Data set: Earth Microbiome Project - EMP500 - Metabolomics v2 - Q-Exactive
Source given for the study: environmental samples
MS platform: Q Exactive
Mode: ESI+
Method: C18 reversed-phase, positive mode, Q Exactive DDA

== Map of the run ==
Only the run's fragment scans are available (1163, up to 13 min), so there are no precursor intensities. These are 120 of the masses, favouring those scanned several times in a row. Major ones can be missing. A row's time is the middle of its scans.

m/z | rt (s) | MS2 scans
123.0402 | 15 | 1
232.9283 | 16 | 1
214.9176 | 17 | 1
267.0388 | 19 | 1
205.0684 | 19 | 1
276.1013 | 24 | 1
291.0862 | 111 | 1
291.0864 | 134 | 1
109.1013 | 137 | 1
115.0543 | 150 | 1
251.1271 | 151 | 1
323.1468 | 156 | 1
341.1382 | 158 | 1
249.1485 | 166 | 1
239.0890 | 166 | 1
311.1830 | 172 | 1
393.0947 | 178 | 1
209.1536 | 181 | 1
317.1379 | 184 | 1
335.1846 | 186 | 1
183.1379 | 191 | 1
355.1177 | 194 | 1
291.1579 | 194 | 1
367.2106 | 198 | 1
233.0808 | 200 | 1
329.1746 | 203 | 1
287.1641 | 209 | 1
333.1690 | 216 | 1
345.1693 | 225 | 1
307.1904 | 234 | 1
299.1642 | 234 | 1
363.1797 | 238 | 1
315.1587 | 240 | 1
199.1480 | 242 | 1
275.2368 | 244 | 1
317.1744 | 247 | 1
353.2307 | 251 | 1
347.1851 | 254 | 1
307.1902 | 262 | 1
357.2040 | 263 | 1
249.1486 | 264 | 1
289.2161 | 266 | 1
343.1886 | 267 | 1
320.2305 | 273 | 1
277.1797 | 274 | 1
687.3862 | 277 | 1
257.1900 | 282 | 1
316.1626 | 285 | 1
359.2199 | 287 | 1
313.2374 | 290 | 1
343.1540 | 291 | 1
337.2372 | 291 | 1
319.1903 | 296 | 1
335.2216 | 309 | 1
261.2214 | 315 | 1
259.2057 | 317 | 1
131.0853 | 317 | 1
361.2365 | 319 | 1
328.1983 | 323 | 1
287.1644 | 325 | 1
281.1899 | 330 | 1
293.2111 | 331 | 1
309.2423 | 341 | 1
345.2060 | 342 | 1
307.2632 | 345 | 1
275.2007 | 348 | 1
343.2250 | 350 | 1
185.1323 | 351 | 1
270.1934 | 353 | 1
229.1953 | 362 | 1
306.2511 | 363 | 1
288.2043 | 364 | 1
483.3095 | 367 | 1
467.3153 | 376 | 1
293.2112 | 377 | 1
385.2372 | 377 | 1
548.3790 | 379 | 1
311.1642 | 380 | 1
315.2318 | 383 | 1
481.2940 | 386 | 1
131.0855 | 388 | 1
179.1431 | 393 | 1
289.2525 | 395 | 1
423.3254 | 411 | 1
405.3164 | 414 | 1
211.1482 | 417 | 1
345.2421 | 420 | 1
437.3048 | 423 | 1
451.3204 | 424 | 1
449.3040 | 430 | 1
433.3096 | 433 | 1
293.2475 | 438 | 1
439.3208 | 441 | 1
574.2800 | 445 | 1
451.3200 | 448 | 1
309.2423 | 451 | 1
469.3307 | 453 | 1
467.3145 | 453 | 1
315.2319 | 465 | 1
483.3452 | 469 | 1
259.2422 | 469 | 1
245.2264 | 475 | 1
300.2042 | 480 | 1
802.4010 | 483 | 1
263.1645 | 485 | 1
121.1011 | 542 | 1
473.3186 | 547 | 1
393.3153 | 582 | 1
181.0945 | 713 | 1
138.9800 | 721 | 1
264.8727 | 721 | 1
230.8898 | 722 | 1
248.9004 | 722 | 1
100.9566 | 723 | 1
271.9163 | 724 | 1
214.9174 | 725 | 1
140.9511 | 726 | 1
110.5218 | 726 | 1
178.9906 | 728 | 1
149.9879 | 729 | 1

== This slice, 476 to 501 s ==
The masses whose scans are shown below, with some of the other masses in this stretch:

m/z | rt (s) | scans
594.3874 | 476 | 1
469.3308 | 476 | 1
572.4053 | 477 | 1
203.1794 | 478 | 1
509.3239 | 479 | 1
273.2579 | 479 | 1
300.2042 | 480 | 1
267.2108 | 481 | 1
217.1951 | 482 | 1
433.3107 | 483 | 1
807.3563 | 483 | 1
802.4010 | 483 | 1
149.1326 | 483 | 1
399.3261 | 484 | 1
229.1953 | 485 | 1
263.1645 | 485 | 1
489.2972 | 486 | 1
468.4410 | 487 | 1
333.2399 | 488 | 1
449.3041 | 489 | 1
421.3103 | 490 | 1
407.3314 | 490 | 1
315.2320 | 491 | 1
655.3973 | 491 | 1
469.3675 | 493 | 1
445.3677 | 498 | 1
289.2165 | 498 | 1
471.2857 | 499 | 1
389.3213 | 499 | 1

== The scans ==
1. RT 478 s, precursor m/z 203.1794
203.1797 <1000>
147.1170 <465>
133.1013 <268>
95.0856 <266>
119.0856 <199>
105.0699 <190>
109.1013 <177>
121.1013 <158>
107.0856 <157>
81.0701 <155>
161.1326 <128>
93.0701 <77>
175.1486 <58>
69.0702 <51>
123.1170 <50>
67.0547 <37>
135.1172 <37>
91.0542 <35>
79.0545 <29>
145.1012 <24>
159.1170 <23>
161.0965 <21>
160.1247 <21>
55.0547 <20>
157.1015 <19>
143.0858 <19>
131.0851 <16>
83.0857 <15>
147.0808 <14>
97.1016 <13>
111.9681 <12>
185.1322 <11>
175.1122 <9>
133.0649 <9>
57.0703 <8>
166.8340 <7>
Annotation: Composition C15H23+; not identified further.

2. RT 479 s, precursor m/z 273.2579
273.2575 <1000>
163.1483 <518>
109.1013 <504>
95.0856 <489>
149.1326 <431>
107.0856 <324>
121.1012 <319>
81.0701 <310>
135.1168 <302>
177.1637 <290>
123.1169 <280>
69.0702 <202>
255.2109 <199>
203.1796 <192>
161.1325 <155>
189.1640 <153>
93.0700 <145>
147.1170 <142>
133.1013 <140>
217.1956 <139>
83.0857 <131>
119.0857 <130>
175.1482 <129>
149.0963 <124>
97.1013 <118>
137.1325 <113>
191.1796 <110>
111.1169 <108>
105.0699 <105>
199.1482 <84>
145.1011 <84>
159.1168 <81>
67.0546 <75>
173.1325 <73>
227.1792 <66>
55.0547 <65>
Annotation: Composition C20H33+; not identified further.

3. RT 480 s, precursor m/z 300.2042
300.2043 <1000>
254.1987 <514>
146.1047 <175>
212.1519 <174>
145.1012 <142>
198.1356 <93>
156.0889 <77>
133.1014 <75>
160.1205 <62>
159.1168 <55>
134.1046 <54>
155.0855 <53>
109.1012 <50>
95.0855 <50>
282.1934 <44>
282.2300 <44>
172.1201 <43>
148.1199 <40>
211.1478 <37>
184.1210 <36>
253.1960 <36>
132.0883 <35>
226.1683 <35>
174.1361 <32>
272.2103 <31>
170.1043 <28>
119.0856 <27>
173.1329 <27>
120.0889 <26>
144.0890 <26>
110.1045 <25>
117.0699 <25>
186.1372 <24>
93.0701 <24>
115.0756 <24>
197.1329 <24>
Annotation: Mass differences fit CH2O2 to 254.1987. Composition C20H27O2+; not identified further. The selected precursor is its M+1 isotope peak.

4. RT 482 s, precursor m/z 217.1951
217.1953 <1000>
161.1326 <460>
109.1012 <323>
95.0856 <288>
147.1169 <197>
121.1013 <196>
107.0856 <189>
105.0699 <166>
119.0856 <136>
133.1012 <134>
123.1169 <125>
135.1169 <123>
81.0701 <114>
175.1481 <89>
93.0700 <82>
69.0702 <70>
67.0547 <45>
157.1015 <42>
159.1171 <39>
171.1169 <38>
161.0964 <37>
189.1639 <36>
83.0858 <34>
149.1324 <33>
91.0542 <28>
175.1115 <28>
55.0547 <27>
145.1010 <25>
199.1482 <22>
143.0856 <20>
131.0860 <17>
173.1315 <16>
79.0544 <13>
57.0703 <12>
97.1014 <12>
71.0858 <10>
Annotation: Fragments: 161.1326 C12H17+, 109.1012 C8H13+, 107.0856 C8H11+, 95.0856 C7H11+. Composition C16H25+; not identified further.

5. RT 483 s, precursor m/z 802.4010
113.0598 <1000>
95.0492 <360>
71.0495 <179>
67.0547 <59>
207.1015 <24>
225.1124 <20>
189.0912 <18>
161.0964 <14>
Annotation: Small ions: 113.0598 C6H9O2+, 95.0492 C6H7O+, 71.0495 C4H7O+, 67.0547 C5H7+.

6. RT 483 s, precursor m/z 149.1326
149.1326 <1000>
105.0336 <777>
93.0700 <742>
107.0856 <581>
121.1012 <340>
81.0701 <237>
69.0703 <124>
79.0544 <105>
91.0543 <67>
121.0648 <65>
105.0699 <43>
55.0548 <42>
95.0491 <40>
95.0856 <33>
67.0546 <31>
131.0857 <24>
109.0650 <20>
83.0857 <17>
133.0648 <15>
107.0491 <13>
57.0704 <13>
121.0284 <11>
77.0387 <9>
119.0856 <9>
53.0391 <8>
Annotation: Mass differences fit C3H6 to 107.0856, C4H8 to 93.0700, C5H8 to 81.0701. Fragments: 107.0856 C8H11+, 93.0700 C7H9+, 91.0543 C7H7+, 81.0701 C6H9+, 79.0544 C6H7+, 69.0703 C5H9+. Composition C11H17+; not identified further.

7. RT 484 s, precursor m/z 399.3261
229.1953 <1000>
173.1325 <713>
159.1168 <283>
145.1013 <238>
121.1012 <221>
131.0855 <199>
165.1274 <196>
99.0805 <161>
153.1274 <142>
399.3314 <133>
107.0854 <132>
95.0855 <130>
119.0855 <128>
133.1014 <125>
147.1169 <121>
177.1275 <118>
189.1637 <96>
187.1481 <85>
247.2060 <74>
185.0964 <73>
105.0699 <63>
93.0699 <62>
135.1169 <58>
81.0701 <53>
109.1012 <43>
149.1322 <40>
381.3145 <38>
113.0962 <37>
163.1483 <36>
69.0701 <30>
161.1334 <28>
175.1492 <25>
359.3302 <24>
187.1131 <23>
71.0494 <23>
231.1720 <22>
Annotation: Fragment formulas: 229.1953 C17H25+, 165.1274 C11H17O+, 153.1274 C10H17O+, 107.0854 C8H11+, 99.0805 C6H11O+, 95.0855 C7H11+. Composition C27H43O2+; not identified further.

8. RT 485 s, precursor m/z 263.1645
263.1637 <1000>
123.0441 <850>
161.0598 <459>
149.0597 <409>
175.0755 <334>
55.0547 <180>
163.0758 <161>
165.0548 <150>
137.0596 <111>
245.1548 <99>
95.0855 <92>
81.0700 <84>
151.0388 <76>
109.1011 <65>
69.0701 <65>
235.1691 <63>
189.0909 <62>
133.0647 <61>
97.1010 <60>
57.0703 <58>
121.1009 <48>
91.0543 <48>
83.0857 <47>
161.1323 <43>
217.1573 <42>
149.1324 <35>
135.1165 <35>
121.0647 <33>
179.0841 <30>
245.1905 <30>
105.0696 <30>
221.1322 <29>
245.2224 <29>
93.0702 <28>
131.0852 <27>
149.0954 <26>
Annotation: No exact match. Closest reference: Zeranol, CC1CCCC(O)CCCCCc2cc(O)cc(O)c2C(=O)O1 ([M+H-H2O]+ 305.1747), shifted by -42.0106 (-C2H2O). Ion formula C16H23O3+. The scaffold is a hypothesis.

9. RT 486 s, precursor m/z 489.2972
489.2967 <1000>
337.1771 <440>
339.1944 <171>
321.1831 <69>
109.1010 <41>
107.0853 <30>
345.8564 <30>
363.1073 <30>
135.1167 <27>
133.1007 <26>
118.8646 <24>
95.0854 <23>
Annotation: Composition C30H42NaO4+; not identified further. Another ion of the same compound would help confirm this.

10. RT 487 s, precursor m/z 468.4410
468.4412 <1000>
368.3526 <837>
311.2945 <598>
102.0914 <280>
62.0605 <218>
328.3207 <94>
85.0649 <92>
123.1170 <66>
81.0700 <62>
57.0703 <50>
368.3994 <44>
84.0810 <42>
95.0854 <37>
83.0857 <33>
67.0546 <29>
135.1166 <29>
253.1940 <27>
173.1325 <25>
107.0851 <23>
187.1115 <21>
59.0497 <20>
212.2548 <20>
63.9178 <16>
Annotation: Fragment formulas: 368.3526 C23H46NO2+, 311.2945 C20H39O2+. [M+H]+ of C29H57NO3; probably CCCCCCCCCCCCCCCCCC(=O)OCCN1C(C)(C)CC(O)CC1(C)C or a near isomer. Likely class: Fatty Acyls.

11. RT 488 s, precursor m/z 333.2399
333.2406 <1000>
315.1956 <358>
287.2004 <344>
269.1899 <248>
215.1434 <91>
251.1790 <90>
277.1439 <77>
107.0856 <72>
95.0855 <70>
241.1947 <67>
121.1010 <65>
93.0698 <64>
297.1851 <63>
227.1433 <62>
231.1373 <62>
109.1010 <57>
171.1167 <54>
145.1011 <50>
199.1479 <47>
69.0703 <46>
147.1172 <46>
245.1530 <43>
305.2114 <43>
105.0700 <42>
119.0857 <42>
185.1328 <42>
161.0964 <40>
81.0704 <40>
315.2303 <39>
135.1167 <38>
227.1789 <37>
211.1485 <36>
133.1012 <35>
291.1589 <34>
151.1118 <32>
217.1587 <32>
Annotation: Mass differences fit H2O to 315.2303. Composition C19H34NaO3+; not identified further. Another ion of the same compound would help confirm this.

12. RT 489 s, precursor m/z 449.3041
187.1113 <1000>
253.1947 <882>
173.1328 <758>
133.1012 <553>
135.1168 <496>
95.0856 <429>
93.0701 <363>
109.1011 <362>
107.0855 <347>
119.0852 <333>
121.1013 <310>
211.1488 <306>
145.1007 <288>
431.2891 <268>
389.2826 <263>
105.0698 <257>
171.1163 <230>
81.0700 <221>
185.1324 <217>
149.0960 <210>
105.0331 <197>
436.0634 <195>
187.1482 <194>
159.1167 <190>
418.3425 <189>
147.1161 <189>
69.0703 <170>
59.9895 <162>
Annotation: Mass differences fit C2H4O2 to 389.2826. Small ions: 119.0852 C9H11+, 109.1011 C8H13+, 107.0855 C8H11+, 95.0856 C7H11+, 93.0701 C7H9+. Formula candidates: C30H41O3+ 0.20; C22H45N2O5S+ 0.15. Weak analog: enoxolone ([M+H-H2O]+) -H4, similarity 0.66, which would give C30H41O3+.

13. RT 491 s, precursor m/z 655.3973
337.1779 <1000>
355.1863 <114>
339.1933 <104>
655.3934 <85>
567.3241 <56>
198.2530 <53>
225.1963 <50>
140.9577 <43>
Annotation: Assigned ions: 339.1933 C20H28NaO3+, 337.1779 C20H26NaO3+. Ion C40H56NaO6+, likely [M+Na]+ of C40H56O6; structure open.
Possible structures for C40H56O6 [M+Na]+ (probability): Persianone, CC1=C(CCc2ccoc2)C2(C)CCCC(C)(C)C2C(=O)C1OC1C(=O)C2C(C)(C)CCCC2(C)C(O)(CCc2ccoc2)C1C 14%; CC(C)c1cc2c(c3c1OC1C4=C(CC5(O)CCCC(C)(C)C5CC4)C(=O)C(=O)C1(C(C)C)O3)CC1(O)CCCC(C)(C)C1CC2 13%; CC(C)c1cc2c(c3c1OC1(C(C)C)C(=O)C(=O)C4=C(CCC5C(C)(C)CCCC5(O)C4)C1O3)CC1(O)CCCC(C)(C)C1CC2 6%; C=C1CCC2C(C)(C)C=CCC2(C)C1CC=C1C(=O)OC(OC(=O)CC(C=O)=CCC2C(=C)CCC3C(C)(C)CCCC23C)C1O (in silico) 3%; something else 64%

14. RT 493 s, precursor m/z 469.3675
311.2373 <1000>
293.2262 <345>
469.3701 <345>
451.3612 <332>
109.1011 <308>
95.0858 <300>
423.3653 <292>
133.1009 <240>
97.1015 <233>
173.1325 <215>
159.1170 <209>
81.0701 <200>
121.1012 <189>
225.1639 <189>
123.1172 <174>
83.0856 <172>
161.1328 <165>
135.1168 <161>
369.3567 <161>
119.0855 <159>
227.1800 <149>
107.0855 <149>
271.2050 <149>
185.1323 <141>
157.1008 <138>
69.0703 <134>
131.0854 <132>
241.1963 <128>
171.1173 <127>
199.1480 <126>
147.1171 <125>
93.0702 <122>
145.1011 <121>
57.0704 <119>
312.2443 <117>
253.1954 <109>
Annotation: Composition C31H49O3+; not identified further.

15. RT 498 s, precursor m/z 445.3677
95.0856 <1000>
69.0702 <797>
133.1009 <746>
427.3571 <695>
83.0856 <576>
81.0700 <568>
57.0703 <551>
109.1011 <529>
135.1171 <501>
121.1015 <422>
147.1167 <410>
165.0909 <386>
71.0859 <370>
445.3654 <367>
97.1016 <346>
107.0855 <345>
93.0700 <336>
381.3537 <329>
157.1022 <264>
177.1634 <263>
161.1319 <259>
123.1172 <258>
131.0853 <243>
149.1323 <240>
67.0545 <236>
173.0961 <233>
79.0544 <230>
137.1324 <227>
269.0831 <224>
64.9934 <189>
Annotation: Ion C29H49O3+, likely [M+H]+ of C29H48O3; structure open.
Possible structures for C29H48O3 [M+H]+ (probability): b-hydroxy-4b-methyl-5a-cholest-7-ene-4a-carboxylate, CC(C)CCCC(C)C1CCC2C3=CCC4C(C)(CCC(O)C4(C)C(=O)O)C3CCC21C 9%; CCC(CCC(C)C1CCC2C3COC(=O)C4CC5OC5CC4(C)C3CCC12C)C(C)C 4%; something else 87%

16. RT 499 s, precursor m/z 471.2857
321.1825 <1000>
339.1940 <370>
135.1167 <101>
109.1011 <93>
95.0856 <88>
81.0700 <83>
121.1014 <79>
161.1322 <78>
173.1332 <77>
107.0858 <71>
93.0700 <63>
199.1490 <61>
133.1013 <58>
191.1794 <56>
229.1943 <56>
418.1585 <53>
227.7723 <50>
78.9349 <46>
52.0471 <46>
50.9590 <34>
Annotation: Small ions: 161.1322 C12H17+, 109.1011 C8H13+, 107.0858 C8H11+, 95.0856 C7H11+, 81.0700 C6H9+.

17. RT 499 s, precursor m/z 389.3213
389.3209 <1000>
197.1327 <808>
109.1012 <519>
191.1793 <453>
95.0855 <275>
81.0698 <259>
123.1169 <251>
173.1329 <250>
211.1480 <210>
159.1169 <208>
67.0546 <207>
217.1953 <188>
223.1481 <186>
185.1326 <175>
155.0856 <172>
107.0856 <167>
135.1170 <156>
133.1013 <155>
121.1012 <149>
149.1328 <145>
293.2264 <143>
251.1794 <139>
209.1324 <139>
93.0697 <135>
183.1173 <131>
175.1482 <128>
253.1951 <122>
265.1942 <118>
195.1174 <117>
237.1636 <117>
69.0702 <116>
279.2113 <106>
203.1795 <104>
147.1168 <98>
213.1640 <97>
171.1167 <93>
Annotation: Tentative composition C29H41+. A better scan would help confirm this.

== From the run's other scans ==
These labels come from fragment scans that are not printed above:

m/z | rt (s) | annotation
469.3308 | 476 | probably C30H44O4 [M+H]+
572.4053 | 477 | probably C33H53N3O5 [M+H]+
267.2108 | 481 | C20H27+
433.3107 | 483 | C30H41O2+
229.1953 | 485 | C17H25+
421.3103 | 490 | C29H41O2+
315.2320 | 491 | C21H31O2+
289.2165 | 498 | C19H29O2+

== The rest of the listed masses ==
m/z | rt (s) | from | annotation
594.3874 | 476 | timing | probably [M+Na]+ of the molecule that gives 572.4053 (C33H53N3O5)
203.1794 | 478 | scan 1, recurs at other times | C15H23+ (perhaps background, or a peak's tail)
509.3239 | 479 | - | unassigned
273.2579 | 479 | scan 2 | C20H33+
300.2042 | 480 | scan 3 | perhaps an isotope peak of C20H27O2+
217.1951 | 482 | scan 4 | C16H25+
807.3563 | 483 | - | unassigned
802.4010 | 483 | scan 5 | unassigned
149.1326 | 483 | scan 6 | C11H17+
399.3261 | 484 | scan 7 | C27H43O2+
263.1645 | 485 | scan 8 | C16H23O3+
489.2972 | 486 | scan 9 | probably C30H42NaO4+
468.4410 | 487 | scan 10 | likely CCCCCCCCCCCCCCCCCC(=O)OCCN1C(C)(C)CC(O)CC1(C)C or an isomer, C29H57NO3 [M+H]+, usually a lab contaminant
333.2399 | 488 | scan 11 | probably C19H34NaO3+
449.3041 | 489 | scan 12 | unassigned
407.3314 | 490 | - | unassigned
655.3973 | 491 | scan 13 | probably C40H56O6 [M+Na]+
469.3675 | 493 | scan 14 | C31H49O3+
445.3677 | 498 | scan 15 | probably C29H48O3 [M+H]+
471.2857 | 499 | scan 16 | unassigned
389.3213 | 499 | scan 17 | tentatively C29H41+

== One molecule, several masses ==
- At 477 s, 2 masses probably come from one molecule, C33H53N3O5: 572.4053 [M+H]+ and 594.3874 [M+Na]+.